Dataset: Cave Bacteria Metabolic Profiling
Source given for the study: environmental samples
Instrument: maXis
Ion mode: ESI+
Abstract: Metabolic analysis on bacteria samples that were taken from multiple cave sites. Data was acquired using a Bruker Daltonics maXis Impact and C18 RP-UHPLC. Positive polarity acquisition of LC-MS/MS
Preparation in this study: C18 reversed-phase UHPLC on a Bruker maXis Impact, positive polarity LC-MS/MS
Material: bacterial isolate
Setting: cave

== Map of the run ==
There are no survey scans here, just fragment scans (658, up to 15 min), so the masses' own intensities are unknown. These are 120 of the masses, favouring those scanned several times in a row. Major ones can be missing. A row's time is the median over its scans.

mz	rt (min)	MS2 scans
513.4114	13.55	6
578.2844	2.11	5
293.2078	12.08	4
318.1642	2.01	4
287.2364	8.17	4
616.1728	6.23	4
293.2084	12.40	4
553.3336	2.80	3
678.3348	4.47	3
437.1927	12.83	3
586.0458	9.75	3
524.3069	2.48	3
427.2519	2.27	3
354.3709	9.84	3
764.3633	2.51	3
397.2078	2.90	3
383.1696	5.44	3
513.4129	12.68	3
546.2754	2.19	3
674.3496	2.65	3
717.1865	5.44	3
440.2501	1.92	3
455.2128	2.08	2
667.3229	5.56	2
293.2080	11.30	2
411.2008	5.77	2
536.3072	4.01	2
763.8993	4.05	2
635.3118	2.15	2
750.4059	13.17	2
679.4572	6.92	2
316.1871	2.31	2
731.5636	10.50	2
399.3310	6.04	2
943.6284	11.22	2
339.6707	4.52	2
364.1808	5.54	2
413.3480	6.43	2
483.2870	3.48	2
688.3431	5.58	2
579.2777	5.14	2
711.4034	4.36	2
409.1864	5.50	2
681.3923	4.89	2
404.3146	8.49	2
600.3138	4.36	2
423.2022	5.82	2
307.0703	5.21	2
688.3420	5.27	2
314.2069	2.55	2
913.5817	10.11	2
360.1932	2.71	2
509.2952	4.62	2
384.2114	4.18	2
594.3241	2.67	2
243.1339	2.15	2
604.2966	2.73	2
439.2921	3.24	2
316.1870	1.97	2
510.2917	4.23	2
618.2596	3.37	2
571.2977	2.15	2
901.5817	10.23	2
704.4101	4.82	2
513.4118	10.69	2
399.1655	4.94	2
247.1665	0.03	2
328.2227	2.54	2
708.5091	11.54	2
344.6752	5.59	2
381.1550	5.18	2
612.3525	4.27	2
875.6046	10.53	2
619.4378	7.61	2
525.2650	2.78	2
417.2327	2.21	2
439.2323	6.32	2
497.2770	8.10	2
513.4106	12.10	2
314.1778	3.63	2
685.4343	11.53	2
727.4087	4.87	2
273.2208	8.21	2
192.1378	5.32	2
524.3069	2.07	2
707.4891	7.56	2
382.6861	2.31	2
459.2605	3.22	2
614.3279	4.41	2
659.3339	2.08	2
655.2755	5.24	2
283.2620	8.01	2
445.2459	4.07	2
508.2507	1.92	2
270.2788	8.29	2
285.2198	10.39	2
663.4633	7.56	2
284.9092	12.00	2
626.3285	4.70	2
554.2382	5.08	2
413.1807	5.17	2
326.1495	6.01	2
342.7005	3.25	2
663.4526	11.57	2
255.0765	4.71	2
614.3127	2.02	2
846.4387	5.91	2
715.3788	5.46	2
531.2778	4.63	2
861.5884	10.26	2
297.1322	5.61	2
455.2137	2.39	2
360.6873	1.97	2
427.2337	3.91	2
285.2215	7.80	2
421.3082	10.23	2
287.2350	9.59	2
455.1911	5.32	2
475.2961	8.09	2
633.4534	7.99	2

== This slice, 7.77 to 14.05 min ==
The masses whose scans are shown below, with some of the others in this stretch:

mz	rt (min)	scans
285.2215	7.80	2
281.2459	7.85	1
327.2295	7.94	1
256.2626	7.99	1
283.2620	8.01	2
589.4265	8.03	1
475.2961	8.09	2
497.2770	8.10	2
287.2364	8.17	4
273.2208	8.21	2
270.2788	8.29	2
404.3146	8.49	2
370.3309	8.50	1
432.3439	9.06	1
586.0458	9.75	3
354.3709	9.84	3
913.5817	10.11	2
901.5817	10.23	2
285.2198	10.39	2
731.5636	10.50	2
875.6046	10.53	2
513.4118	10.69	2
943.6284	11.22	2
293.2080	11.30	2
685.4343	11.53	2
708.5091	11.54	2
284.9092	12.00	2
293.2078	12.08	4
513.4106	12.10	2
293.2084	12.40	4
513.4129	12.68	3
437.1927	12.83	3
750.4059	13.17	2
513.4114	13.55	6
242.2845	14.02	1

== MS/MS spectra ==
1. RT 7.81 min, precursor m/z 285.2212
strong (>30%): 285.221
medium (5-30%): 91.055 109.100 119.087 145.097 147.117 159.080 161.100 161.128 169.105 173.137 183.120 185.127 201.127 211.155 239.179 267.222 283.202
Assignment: Tentative composition C20H29O+.

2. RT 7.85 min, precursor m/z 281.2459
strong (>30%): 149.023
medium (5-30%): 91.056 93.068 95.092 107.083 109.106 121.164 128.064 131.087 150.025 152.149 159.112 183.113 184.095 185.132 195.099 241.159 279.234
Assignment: Tentative composition C18H33O2+. This scan alone may not settle the call. Some main peaks are unassigned, so the spectrum may be mixed.

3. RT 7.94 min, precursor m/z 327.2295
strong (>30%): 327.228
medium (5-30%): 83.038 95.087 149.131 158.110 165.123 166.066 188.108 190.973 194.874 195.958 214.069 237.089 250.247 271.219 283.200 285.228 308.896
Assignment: Composition C20H32NaO2+; not identified further. Another ion of the same compound would help confirm this.

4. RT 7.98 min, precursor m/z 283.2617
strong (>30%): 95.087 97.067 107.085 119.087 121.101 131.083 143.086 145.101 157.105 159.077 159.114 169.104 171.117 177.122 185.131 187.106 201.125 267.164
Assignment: Composition C18H35O2+; not identified further. This scan alone may not settle the call. Some main peaks are unassigned, so the spectrum may be mixed.

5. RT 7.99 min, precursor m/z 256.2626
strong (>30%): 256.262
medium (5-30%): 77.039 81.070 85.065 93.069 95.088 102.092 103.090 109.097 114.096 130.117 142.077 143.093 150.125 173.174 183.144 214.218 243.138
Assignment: Tentative composition C16H34NO+.

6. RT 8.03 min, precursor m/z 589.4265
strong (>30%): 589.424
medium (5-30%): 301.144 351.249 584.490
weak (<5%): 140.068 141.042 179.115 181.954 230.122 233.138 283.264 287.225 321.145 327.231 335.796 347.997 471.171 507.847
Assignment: Tentative composition C30H62NaO9+. Another ion of the same compound would help confirm this.

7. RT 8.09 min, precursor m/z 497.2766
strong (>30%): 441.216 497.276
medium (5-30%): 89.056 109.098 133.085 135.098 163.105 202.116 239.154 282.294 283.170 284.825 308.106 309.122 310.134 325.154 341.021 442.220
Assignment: Composition C28H43NaO4P+; not identified further. Another ion of the same compound would help confirm this.

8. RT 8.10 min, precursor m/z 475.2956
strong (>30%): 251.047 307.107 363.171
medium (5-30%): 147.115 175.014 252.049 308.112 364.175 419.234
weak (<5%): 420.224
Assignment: [M+H]+ of C28H43O4P; best candidate, uncertain: bis(2,4-ditert-butylphenyl) hydrogen phosphate, CC(C)(C)c1ccc(OP(=O)(O)Oc2ccc(C(C)(C)C)cc2C(C)(C)C)c(C(C)(C)C)c1. Class: Organic phosphoric acids and derivatives.
Peaks:
- 175.014 C6H8O4P+
- 307.107 C16H20O4P+
- 363.171 C20H28O4P+
- 419.234 C24H36O4P+ loss of C4H8
Candidates for C28H43O4P [M+H]+, with the chance of each:
- bis(2,4-ditert-butylphenyl) hydrogen phosphate, CC(C)(C)c1ccc(OP(=O)(O)Oc2ccc(C(C)(C)C)cc2C(C)(C)C)c(C(C)(C)C)c1, p=56%
- other, p=44%

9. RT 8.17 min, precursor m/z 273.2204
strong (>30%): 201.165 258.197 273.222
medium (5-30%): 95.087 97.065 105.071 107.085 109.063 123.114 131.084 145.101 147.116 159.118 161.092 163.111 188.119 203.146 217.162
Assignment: Composition C19H29O+; not identified further.
Peaks:
- 95.087 C7H11+
- 97.065 C6H9O+
- 105.071 C8H9+
- 107.085 C8H11+
- 131.084 C10H11+
- 145.101 C11H13+
- 147.116 C11H15+
- 159.118 C12H15+
- 163.111 C11H15O+
- 201.165 C15H21+ loss of C4H8O
- 273.222 C19H29O+ precursor

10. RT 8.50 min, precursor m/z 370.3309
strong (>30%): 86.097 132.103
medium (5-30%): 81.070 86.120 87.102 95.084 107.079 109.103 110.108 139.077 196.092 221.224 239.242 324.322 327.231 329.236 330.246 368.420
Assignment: Composition C22H44NO3+; not identified further.
Peaks:
- 81.070 C6H9+
- 86.097 C5H12N+
- 95.084 C7H11+
- 109.103 C8H13+
- 132.103 C6H14NO2+
- 139.077 C8H11O2+
- 221.224 C16H29+

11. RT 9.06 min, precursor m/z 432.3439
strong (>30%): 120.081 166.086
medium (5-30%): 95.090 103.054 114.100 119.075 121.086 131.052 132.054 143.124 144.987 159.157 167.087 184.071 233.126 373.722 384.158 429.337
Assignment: Composition C27H46NO3+; not identified further.
Peaks:
- 103.054 C8H7+
- 120.081 C8H10N+
- 166.086 C9H12NO2+

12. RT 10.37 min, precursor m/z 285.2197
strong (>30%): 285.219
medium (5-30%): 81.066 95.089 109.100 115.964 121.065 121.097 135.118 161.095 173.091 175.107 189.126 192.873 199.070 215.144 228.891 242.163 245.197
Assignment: Tentative composition C20H29O+.

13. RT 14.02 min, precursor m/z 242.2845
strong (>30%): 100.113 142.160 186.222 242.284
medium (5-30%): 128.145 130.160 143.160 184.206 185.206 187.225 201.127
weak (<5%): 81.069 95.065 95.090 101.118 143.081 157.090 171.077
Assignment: [M]+ of C16H36N: Tetrabutylammonium, CCCC[N+](CCCC)(CCCC)CCCC.
Peaks:
- 100.113 C6H14N+
- 128.145 C8H18N+
- 130.160 C8H20N+
- 142.160 C9H20N+
- 184.206 C12H26N+ loss of C4H10
- 186.222 C12H28N+ loss of C4H8
- 242.284 C16H36N+ precursor
Candidates for C16H36N [M]+, with the chance of each:
- Tetrabutylammonium, CCCC[N+](CCCC)(CCCC)CCCC, p=93%
- other, p=7%

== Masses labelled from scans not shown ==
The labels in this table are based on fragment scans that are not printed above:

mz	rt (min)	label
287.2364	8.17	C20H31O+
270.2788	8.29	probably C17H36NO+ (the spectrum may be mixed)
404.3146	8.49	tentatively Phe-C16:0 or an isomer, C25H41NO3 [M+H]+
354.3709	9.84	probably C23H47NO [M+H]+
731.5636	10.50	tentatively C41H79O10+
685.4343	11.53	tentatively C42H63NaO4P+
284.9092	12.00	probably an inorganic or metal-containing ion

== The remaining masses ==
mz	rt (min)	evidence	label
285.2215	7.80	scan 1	tentatively C20H29O+
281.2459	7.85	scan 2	tentatively C18H33O2+ (the spectrum may be mixed)
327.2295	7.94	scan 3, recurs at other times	probably C20H32NaO2+ (perhaps background, or a peak's tail)
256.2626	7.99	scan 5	tentatively C16H34NO+
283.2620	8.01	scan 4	probably C18H35O2+ (the spectrum may be mixed)
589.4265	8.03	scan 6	tentatively C30H62NaO9+
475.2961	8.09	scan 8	tentatively bis(2,4-ditert-butylphenyl) hydrogen phosphate, C28H43O4P [M+H]+, usually a lab contaminant
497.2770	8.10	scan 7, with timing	probably [M+Na]+ of the molecule that gives 475.2961 (C28H43O4P), usually a lab contaminant
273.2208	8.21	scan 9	C19H29O+
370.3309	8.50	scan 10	C22H44NO3+
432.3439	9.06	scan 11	C27H46NO3+
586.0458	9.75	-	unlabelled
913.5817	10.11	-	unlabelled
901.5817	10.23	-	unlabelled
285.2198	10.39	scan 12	tentatively C20H29O+
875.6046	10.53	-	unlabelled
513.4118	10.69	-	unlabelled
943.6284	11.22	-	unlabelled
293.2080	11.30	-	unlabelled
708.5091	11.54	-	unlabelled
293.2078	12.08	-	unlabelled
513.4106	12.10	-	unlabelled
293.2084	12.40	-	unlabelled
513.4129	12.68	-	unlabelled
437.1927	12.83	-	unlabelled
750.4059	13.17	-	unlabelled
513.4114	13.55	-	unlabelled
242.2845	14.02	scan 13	Tetrabutylammonium, C16H36N [M]+, usually a lab contaminant

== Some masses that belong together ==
- At 8.09 min, 2 masses probably come from one molecule, tentatively bis(2,4-ditert-butylphenyl) hydrogen phosphate (C28H43O4P), usually a lab contaminant: 475.2961 [M+H]+ and 497.2770 [M+Na]+.